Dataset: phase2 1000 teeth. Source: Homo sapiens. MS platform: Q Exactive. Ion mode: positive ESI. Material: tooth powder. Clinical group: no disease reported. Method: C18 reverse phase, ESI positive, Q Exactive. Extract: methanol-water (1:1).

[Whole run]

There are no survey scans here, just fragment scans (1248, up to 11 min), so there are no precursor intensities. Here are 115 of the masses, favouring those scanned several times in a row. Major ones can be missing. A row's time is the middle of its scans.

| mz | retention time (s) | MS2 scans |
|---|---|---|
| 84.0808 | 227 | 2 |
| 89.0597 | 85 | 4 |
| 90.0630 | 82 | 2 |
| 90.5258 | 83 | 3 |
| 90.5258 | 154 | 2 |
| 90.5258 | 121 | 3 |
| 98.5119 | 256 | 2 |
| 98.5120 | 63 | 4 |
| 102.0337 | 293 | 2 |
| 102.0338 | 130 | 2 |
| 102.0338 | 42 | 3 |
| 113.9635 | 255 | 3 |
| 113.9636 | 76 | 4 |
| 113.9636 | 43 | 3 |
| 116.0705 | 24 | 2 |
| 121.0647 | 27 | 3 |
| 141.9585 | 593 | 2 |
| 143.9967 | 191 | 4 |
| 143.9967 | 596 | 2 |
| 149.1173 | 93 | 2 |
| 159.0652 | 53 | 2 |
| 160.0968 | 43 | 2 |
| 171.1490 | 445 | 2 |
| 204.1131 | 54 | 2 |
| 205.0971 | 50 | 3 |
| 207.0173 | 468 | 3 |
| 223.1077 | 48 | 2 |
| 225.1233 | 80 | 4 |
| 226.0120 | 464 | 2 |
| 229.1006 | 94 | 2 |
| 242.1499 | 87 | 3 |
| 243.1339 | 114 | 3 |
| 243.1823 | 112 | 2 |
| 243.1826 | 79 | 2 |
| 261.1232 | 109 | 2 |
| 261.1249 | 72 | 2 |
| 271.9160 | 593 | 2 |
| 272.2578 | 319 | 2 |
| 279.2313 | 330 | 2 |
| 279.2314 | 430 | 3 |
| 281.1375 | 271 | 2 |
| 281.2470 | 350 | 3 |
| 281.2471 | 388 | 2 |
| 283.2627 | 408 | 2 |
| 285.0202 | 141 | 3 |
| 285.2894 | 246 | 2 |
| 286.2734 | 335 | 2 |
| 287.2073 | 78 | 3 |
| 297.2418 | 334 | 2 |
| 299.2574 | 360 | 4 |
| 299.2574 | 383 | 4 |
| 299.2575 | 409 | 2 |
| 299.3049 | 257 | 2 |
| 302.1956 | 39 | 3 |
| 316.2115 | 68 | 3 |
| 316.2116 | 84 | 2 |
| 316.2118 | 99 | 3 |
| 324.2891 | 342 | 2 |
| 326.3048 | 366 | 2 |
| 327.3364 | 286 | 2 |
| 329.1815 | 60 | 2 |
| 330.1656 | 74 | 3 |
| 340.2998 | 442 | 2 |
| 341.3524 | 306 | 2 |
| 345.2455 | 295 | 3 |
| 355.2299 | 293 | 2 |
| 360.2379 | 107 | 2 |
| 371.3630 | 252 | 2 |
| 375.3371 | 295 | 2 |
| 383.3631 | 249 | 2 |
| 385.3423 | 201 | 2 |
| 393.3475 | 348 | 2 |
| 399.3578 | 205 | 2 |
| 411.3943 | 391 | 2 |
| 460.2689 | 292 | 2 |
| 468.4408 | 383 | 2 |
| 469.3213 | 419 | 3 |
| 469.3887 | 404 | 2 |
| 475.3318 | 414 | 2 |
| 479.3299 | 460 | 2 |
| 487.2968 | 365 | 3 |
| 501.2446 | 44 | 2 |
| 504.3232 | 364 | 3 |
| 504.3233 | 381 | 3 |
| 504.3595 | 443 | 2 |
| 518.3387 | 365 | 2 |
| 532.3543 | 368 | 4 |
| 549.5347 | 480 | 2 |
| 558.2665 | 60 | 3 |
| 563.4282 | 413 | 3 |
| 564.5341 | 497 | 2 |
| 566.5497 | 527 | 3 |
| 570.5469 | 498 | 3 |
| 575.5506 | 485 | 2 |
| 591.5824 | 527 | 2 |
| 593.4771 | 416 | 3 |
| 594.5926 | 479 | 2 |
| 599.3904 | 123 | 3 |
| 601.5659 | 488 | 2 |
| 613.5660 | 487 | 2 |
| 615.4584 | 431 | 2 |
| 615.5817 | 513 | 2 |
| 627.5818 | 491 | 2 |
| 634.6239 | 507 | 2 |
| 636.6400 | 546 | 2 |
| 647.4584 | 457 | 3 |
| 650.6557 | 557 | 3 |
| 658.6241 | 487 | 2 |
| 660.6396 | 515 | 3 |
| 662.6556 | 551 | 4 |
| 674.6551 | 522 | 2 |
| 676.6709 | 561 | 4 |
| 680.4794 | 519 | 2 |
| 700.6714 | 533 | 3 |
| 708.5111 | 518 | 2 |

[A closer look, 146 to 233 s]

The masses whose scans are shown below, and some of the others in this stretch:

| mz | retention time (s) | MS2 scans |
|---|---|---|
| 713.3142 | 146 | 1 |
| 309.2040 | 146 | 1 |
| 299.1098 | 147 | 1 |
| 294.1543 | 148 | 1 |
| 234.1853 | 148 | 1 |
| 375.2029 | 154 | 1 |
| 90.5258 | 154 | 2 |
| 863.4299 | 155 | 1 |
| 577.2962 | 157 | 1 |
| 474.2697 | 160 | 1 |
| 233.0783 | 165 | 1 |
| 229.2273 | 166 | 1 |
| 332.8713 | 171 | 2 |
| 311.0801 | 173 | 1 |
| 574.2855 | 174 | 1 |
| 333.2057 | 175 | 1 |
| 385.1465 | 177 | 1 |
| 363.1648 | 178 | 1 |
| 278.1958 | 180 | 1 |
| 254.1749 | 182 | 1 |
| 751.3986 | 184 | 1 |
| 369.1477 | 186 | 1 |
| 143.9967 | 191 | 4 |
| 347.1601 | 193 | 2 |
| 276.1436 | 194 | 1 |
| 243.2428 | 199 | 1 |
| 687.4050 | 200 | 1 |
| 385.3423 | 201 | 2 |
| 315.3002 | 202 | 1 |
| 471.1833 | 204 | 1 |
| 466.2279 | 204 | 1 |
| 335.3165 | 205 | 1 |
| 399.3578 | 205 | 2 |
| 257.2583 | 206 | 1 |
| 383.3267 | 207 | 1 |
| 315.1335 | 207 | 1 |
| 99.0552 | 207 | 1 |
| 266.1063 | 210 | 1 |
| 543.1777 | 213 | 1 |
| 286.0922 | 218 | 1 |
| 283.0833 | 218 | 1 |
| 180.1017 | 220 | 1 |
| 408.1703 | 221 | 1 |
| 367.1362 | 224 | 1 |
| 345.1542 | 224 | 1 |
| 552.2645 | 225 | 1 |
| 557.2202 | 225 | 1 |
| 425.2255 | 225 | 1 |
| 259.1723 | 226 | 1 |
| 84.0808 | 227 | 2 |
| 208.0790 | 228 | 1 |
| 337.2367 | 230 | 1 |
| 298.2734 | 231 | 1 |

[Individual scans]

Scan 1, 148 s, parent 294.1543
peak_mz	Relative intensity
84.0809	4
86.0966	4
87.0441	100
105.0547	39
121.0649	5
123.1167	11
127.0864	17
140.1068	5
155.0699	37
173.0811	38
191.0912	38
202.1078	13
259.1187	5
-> [M+NH4]+ of C12H20O7; best candidate, uncertain: 3R-[3R-(3R-Hydroxybutyryloxy)-butyryloxy)buteric acid, CC(O)CC(=O)OC(C)CC(=O)OC(C)CC(=O)O. Likely class: Carboxylic acids and derivatives.
Chance of each structure for C12H20O7 [M+NH4]+: 3R-[3R-(3R-Hydroxybutyryloxy)-butyryloxy)buteric acid, CC(O)CC(=O)OC(C)CC(=O)OC(C)CC(=O)O, p=0.67; not listed, p=0.33
Peaks: 259.1187 C12H19O6+ loss of H2O + NH3; 202.1078 C9H16NO4+ loss of C3H8O3; 191.0912 C8H15O5+ loss of C4H9NO2; 173.0811 C8H13O4+ loss of C4H11NO3; 155.0699 C8H11O3+; 123.1167 C9H15+ loss of C3H9NO7; 121.0649 C8H9O+; 105.0547 C4H9O3+ loss of C8H15NO4; 87.0441 C4H7O2+

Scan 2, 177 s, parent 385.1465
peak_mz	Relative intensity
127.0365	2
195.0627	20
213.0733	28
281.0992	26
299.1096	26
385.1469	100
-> Likely CC(O)CC(=O)OC(C)CC(=O)OC(C)CC(=O)OC(C)CC(=O)O (C16H26O9, [M+Na]+).
Chance of each structure for C16H26O9 [M+Na]+: CC(O)CC(=O)OC(C)CC(=O)OC(C)CC(=O)OC(C)CC(=O)O, p=0.78; not listed, p=0.22
Peaks: 385.1469 C16H26NaO9+ (precursor); 299.1096 C12H20NaO7+ loss of C4H6O2; 281.0992 C12H18NaO6+ loss of C4H8O3; 213.0733 C8H14NaO5+ loss of C8H12O4; 195.0627 C8H12NaO4+ loss of C8H14O5; 127.0365 C4H8NaO3+

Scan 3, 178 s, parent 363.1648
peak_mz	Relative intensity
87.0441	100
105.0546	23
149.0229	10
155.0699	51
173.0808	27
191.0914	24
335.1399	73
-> Appears at about the same time as scan 2, and together they fit one molecule, C16H26O9, as [M+Na]+ there and [M+H]+ here. Without that clue: Low-mass fragments fit 105.0546 C4H9O3+, 87.0441 C4H7O2+. No confident formula. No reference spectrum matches.

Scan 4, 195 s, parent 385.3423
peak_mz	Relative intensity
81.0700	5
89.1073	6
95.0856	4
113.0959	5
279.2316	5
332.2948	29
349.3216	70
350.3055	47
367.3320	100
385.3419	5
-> C22H45N2O3+; most likely C22H44N2O3 as [M+H]+. No structure assigned.
Peaks: 385.3419 C22H45N2O3+ (precursor); 367.3320 C22H43N2O2+ loss of H2O; 350.3055 C22H40NO2+ loss of H2O + NH3; 349.3216 C22H41N2O+ loss of 2 H2O; 332.2948 C22H38NO+ loss of 2 H2O + NH3; 113.0959 C7H13O+; 95.0856 C7H11+; 89.1073 C4H13N2+; 81.0700 C6H9+

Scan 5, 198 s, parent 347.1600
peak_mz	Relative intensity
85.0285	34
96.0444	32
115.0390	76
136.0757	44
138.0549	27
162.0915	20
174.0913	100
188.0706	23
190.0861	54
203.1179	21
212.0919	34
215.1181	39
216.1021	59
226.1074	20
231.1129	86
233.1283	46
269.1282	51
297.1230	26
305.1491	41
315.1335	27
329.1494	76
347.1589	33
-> C18H23N2O5+; most likely C18H22N2O5 as [M+H]+. No structure assigned.
Peaks: 347.1589 C18H23N2O5+ (precursor); 329.1494 C18H21N2O4+ loss of H2O; 315.1335 C17H19N2O4+ loss of CH4O; 305.1491 C16H21N2O4+ loss of C2H2O; 297.1230 C17H17N2O3+; 269.1282 C16H17N2O2+ loss of C2H6O3; 233.1283 C13H17N2O2+ loss of C5H6O3; 231.1129 C13H15N2O2+ loss of C5H8O3; 226.1074 C11H16NO4+ loss of C7H7NO; 216.1021 C13H14NO2+ loss of C5H9NO3; 215.1181 C13H15N2O+ loss of C5H8O4; 212.0919 C10H14NO4+ loss of C8H9NO; 203.1179 C12H15N2O+ loss of C6H8O4; 190.0861 C11H12NO2+ loss of C7H11NO3; 188.0706 C11H10NO2+ loss of C7H13NO3; 174.0913 C11H12NO+ loss of C7H11NO4; 162.0915 C10H12NO+ loss of C8H11NO4; 138.0549 C7H8NO2+; 136.0757 C8H10NO+; 115.0390 C5H7O3+; 96.0444 C5H6NO+; 85.0285 C4H5O2+

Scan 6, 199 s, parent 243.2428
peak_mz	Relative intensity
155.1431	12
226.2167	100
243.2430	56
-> C14H31N2O+; most likely C14H30N2O as [M+H]+. No structure assigned.
Chance of each structure for C14H30N2O [M+H]+: N-(4-aminobutyl)decanamide, CCCCCCCCCC(=O)NCCCCN (in silico), p=0.10; not listed, p=0.90
Peaks: 243.2430 C14H31N2O+ (precursor); 226.2167 C14H28NO+ loss of NH3; 155.1431 C10H19O+ loss of C4H12N2

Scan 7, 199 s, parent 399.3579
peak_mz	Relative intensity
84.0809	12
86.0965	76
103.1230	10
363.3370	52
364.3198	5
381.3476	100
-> C23H47N2O3+; most likely C23H46N2O3 as [M+H]+. No structure assigned. Likely class: Fatty Acyls.
Peaks: 381.3476 C23H45N2O2+ loss of H2O; 364.3198 C23H42NO2+ loss of H2O + NH3; 363.3370 C23H43N2O+ loss of 2 H2O; 103.1230 C5H15N2+; 86.0965 C5H12N+; 84.0809 C5H10N+

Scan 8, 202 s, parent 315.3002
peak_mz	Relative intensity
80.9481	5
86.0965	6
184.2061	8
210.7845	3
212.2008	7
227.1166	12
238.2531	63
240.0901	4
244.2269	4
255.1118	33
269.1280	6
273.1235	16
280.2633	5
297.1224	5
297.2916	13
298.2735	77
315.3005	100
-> The ion is C18H39N2O2+.
Peaks: 315.3005 C18H39N2O2+ (precursor); 298.2735 C18H36NO2+ loss of NH3; 280.2633 C18H34NO+ loss of H2O + NH3; 244.2269 C14H30NO2+ loss of C4H9N; 238.2531 C16H32N+ loss of C2H7NO2; 212.2008 C13H26NO+ loss of C5H13NO; 184.2061 C12H26N+ loss of C6H13NO2; 86.0965 C5H12N+

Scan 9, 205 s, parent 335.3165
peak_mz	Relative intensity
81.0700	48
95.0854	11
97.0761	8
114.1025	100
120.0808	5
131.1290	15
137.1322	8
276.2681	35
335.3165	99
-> The ion is C20H39N4+.
Peaks: 335.3165 C20H39N4+ (precursor); 276.2681 C19H34N+ loss of CH5N3; 137.1322 C10H17+ loss of C10H22N4; 131.1290 C5H15N4+; 120.0808 C8H10N+; 114.1025 C5H12N3+; 97.0761 C5H9N2+; 95.0854 C7H11+; 81.0700 C6H9+

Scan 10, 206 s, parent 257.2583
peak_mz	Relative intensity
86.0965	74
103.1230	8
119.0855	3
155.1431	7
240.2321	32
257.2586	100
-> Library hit: C(CN)CCCNC(=O)CCCCCCCCC; C15H32N2O; [M+H]+.
Peaks: 257.2586 C15H33N2O+ (precursor); 240.2321 C15H30NO+ loss of NH3; 155.1431 C10H19O+ from *C(=O)CCCCCCCCC; 103.1230 C5H15N2+ from *NCCCCCN; 86.0965 C5H12N+ from *CCCCCN

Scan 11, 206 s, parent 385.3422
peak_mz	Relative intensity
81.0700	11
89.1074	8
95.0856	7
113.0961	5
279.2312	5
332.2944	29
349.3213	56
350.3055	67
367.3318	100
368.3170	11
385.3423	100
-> C22H45N2O3+; most likely C22H44N2O3 as [M+H]+. No structure assigned.
Peaks: 385.3423 C22H45N2O3+ (precursor); 368.3170 C22H42NO3+ loss of NH3; 367.3318 C22H43N2O2+ loss of H2O; 350.3055 C22H40NO2+ loss of H2O + NH3; 349.3213 C22H41N2O+ loss of 2 H2O; 332.2944 C22H38NO+ loss of 2 H2O + NH3; 113.0961 C7H13O+; 95.0856 C7H11+; 89.1074 C4H13N2+; 81.0700 C6H9+

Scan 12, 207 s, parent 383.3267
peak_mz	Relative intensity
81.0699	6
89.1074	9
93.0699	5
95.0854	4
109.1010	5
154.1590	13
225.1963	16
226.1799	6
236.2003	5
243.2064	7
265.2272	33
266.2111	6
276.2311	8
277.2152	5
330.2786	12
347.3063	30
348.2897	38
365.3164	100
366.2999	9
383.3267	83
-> C22H43N2O3+; most likely C22H42N2O3 as [M+H]+. No structure assigned.
Peaks: 383.3267 C22H43N2O3+ (precursor); 366.2999 C22H40NO3+ loss of NH3; 365.3164 C22H41N2O2+ loss of H2O; 348.2897 C22H38NO2+ loss of H2O + NH3; 347.3063 C22H39N2O+ loss of 2 H2O; 330.2786 C22H36NO+ loss of 2 H2O + NH3; 266.2111 C16H28NO2+ loss of C6H15NO; 265.2272 C16H29N2O+ loss of C6H14O2; 243.2064 C13H27N2O2+ loss of C9H16O; 236.2003 C15H26NO+ loss of C7H17NO2; 226.1799 C13H24NO2+ loss of C9H19NO; 225.1963 C13H25N2O+ loss of C9H18O2; 154.1590 C10H20N+; 109.1010 C8H13+; 95.0854 C7H11+; 93.0699 C7H9+; 89.1074 C4H13N2+; 81.0699 C6H9+

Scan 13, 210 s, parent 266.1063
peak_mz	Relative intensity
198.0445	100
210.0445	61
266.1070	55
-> C11H16N5OS+; most likely C11H15N5OS as [M+H]+. No structure assigned.
Chance of each structure for C11H15N5OS [M+H]+: CSc1nc(NCC=C(C)C)c2[nH]c(=O)[nH]c2n1 (in silico), p=0.14; not listed, p=0.86
Peaks: 266.1070 C11H16N5OS+ (precursor); 210.0445 C7H8N5OS+ loss of C4H8; 198.0445 C6H8N5OS+ loss of C5H8

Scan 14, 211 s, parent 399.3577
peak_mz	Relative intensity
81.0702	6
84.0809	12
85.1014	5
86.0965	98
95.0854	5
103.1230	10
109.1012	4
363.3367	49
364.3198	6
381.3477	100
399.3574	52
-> C23H47N2O3+; most likely C23H46N2O3 as [M+H]+. No structure assigned. Likely class: Fatty Acyls.
Peaks: 399.3574 C23H47N2O3+ (precursor); 381.3477 C23H45N2O2+ loss of H2O; 364.3198 C23H42NO2+ loss of H2O + NH3; 363.3367 C23H43N2O+ loss of 2 H2O; 109.1012 C8H13+; 103.1230 C5H15N2+; 95.0854 C7H11+; 86.0965 C5H12N+; 85.1014 C6H13+; 84.0809 C5H10N+; 81.0702 C6H9+

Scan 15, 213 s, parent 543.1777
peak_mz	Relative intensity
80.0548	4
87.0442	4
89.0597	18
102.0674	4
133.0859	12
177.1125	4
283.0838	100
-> Low-mass fragments fit 133.0859 C6H13O3+, 89.0597 C4H9O2+. No confident formula. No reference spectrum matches.

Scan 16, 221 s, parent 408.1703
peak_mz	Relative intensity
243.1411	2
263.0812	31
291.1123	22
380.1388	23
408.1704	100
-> C26H22N3O2+; most likely C26H21N3O2 as [M+H]+. No structure assigned.
Chance of each structure for C26H21N3O2 [M+H]+: CC1N=C(c2cccc(Oc3ccc4cccc(O)c4n3)c2)N2Cc3ccccc3C12, p=0.17; CC(C)c1ccc(C=Nn2c(-c3cc4ccccc4o3)nc3ccccc3c2=O)cc1, p=0.06; Cc1c(-c2ccc3c(c2)C(=Cc2c[nH]c4ccccc24)C(=O)C3)cnc2c1NCCO2, p=0.05; not listed, p=0.72
Peaks: 408.1704 C26H22N3O2+ (precursor); 380.1388 C24H18N3O2+ loss of C2H4; 291.1123 C18H15N2O2+ loss of C8H7N; 263.0812 C16H11N2O2+ loss of C10H11N

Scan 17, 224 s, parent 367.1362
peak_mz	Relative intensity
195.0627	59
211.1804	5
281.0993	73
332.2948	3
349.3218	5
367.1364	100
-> The ion is C16H24NaO8+.
Peaks: 367.1364 C16H24NaO8+ (precursor); 281.0993 C12H18NaO6+ loss of C4H6O2; 195.0627 C8H12NaO4+ loss of C8H12O4

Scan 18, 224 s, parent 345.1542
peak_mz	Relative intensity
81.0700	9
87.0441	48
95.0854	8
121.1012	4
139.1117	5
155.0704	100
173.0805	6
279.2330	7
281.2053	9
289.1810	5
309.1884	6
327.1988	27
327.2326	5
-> The ion is C16H25O8+.
Peaks: 173.0805 C8H13O4+ loss of C8H12O4; 155.0704 C8H11O3+ loss of C8H14O5; 139.1117 C9H15O+; 121.1012 C9H13+; 95.0854 C7H11+; 87.0441 C4H7O2+; 81.0700 C6H9+

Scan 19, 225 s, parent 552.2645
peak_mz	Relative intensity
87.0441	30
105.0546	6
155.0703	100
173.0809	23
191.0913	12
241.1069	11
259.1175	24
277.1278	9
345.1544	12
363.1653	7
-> Likely CC(O)CC(=O)OC(C)CC(=O)OC(C)CC(=O)OC(C)CC(=O)OC(C)CC(=O)OC(C)CC(=O)O (C24H38O13, [M+NH4]+).
Chance of each structure for C24H38O13 [M+NH4]+: CC(O)CC(=O)OC(C)CC(=O)OC(C)CC(=O)OC(C)CC(=O)OC(C)CC(=O)OC(C)CC(=O)O, p=0.76; not listed, p=0.24
Peaks: 363.1653 C16H27O9+ loss of C8H15NO4; 345.1544 C16H25O8+; 277.1278 C12H21O7+; 259.1175 C12H19O6+; 241.1069 C12H17O5+; 191.0913 C8H15O5+; 173.0809 C8H13O4+; 155.0703 C8H11O3+; 105.0546 C4H9O3+; 87.0441 C4H7O2+

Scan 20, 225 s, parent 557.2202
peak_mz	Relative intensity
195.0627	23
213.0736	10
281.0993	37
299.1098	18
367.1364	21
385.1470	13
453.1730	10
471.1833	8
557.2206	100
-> Appears at about the same time as scan 19, and together they fit one molecule, C24H38O13, as [M+NH4]+ there and [M+Na]+ here. Likely CC(O)CC(=O)OC(C)CC(=O)OC(C)CC(=O)OC(C)CC(=O)OC(C)CC(=O)OC(C)CC(=O)O (C24H38O13, [M+Na]+). Likely class: Carboxylic acids and derivatives.
Chance of each structure for C24H38O13 [M+Na]+: CC(O)CC(=O)OC(C)CC(=O)OC(C)CC(=O)OC(C)CC(=O)OC(C)CC(=O)OC(C)CC(=O)O, p=0.79; not listed, p=0.21
Peaks: 557.2206 C24H38NaO13+ (precursor); 471.1833 C20H32NaO11+ loss of C4H6O2; 453.1730 C20H30NaO10+ loss of C4H8O3; 385.1470 C16H26NaO9+ loss of C8H12O4; 367.1364 C16H24NaO8+ loss of C8H14O5; 299.1098 C12H20NaO7+; 281.0993 C12H18NaO6+; 213.0736 C8H14NaO5+; 195.0627 C8H12NaO4+

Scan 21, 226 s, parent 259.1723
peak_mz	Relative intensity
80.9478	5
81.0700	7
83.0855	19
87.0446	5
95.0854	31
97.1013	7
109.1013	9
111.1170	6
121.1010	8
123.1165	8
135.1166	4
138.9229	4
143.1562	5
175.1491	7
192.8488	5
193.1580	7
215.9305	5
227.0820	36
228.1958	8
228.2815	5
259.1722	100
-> The ion is C14H27O2S+. A better scan would help confirm this.
Peaks: 259.1722 C14H27O2S+ (precursor); 193.1580 C13H21O+; 175.1491 C13H19+; 135.1166 C10H15+; 123.1165 C9H15+ loss of C5H12O2S; 121.1010 C9H13+; 111.1170 C8H15+ loss of C6H12O2S; 109.1013 C8H13+ loss of C6H14O2S; 97.1013 C7H13+ loss of C7H14O2S; 95.0854 C7H11+ loss of C7H16O2S; 87.0446 C4H7O2+ loss of C10H20S; 83.0855 C6H11+ loss of C8H16O2S; 81.0700 C6H9+ loss of C8H18O2S

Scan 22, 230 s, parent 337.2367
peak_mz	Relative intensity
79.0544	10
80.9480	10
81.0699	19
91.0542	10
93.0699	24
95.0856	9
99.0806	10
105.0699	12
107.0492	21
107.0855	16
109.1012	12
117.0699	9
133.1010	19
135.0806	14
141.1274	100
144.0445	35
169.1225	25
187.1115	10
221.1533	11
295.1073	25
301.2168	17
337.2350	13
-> The ion is C20H33O4+.
Peaks: 337.2350 C20H33O4+ (precursor); 301.2168 C20H29O2+ loss of 2 H2O; 221.1533 C14H21O2+ loss of C6H12O2; 169.1225 C10H17O2+ loss of C10H16O2; 141.1274 C9H17O+ loss of C11H16O3; 135.0806 C9H11O+; 133.1010 C10H13+; 117.0699 C9H9+; 109.1012 C8H13+; 107.0855 C8H11+; 107.0492 C7H7O+; 105.0699 C8H9+; 99.0806 C6H11O+; 95.0856 C7H11+; 93.0699 C7H9+; 91.0542 C7H7+; 81.0699 C6H9+; 79.0544 C6H7+

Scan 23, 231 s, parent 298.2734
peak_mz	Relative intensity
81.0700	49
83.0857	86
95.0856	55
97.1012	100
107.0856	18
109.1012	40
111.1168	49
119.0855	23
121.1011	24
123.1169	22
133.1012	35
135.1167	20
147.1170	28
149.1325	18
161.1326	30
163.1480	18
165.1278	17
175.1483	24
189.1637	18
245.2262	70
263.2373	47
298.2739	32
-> The ion is C18H36NO2+.
Peaks: 298.2739 C18H36NO2+ (precursor); 263.2373 C18H31O+ loss of H2O + NH3; 245.2262 C18H29+ loss of 2 H2O + NH3; 163.1480 C12H19+; 161.1326 C12H17+; 149.1325 C11H17+; 147.1170 C11H15+; 135.1167 C10H15+; 133.1012 C10H13+; 123.1169 C9H15+ loss of C9H21NO2; 121.1011 C9H13+; 119.0855 C9H11+; 111.1168 C8H15+ loss of C10H21NO2; 109.1012 C8H13+ loss of C10H23NO2; 107.0856 C8H11+; 97.1012 C7H13+; 95.0856 C7H11+; 83.0857 C6H11+; 81.0700 C6H9+

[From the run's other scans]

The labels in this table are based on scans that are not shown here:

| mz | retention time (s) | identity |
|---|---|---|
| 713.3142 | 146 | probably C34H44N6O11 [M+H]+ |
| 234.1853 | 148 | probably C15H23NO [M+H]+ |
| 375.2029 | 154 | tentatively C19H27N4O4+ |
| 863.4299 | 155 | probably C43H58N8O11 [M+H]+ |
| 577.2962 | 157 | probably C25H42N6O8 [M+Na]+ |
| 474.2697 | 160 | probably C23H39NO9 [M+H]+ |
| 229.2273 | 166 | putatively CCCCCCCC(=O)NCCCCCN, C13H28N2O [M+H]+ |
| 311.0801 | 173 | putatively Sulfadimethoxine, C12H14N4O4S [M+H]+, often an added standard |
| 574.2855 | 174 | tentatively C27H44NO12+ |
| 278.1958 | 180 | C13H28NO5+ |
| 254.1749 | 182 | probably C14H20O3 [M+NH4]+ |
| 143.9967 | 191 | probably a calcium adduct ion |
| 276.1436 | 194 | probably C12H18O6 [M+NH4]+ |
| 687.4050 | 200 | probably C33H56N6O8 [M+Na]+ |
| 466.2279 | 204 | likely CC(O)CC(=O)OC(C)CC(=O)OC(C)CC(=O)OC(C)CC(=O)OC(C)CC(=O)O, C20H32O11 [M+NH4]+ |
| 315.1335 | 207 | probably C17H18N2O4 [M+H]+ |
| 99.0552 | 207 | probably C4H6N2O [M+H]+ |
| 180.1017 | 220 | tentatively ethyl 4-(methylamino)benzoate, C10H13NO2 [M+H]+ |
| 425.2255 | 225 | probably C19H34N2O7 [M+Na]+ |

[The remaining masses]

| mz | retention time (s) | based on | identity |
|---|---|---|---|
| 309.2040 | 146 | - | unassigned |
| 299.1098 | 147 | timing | probably [M+Na]+ of the molecule that gives 294.1543 (C12H20O7) |
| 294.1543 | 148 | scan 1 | tentatively 3R-[3R-(3R-Hydroxybutyryloxy)-butyryloxy)buteric acid, C12H20O7 [M+NH4]+ |
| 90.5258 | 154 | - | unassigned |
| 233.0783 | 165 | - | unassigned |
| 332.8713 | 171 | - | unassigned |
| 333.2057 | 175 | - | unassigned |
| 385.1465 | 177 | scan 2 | likely CC(O)CC(=O)OC(C)CC(=O)OC(C)CC(=O)OC(C)CC(=O)O, C16H26O9 [M+Na]+ |
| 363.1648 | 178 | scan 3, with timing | probably [M+H]+ of the molecule that gives 385.1465 (C16H26O9) |
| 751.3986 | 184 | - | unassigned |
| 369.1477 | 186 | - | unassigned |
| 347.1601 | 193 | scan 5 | probably C18H22N2O5 [M+H]+ |
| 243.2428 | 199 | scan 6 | probably C14H30N2O [M+H]+ |
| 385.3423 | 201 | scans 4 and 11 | probably C22H44N2O3 [M+H]+ |
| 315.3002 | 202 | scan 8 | C18H39N2O2+ |
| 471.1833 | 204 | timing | probably [M+Na]+ of the molecule that gives 466.2279 (C20H32O11) |
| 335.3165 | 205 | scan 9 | C20H39N4+ |
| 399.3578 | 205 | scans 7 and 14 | probably C23H46N2O3 [M+H]+ |
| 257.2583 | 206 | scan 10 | putatively CCCCCCCCCC(=O)NCCCCCN, C15H32N2O [M+H]+ |
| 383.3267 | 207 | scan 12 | probably C22H42N2O3 [M+H]+ |
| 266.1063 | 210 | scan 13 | probably C11H15N5OS [M+H]+ |
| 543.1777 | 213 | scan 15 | unassigned |
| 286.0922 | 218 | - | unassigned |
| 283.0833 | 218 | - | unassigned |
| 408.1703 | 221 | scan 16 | probably C26H21N3O2 [M+H]+ |
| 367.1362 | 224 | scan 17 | C16H24NaO8+ |
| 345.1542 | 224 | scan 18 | C16H25O8+ |
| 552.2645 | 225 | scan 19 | likely CC(O)CC(=O)OC(C)CC(=O)OC(C)CC(=O)OC(C)CC(=O)OC(C)CC(=O)OC(C)CC(=O)O, C24H38O13 [M+NH4]+, usually a lab contaminant |
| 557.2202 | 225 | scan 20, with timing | probably [M+Na]+ of the molecule that gives 552.2645 (C24H38O13), usually a lab contaminant |
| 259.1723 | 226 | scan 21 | probably C14H27O2S+ |
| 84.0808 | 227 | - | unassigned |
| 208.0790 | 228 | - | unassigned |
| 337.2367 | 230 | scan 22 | C20H33O4+ |
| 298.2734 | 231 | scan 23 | C18H36NO2+ |

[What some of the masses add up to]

- At 148 s, 2 masses probably come from one molecule, tentatively 3R-[3R-(3R-Hydroxybutyryloxy)-butyryloxy)buteric acid (C12H20O7): 294.1543 [M+NH4]+ and 299.1098 [M+Na]+.
- At 177 s, 2 masses probably come from one molecule, likely CC(O)CC(=O)OC(C)CC(=O)OC(C)CC(=O)OC(C)CC(=O)O (C16H26O9): 385.1465 [M+Na]+ and 363.1648 [M+H]+.
- At 204 s, 2 masses probably come from one molecule, likely CC(O)CC(=O)OC(C)CC(=O)OC(C)CC(=O)OC(C)CC(=O)OC(C)CC(=O)O (C20H32O11): 466.2279 [M+NH4]+ and 471.1833 [M+Na]+.
- At 225 s, 2 masses probably come from one molecule, likely CC(O)CC(=O)OC(C)CC(=O)OC(C)CC(=O)OC(C)CC(=O)OC(C)CC(=O)OC(C)CC(=O)O (C24H38O13), usually a lab contaminant: 552.2645 [M+NH4]+ and 557.2202 [M+Na]+.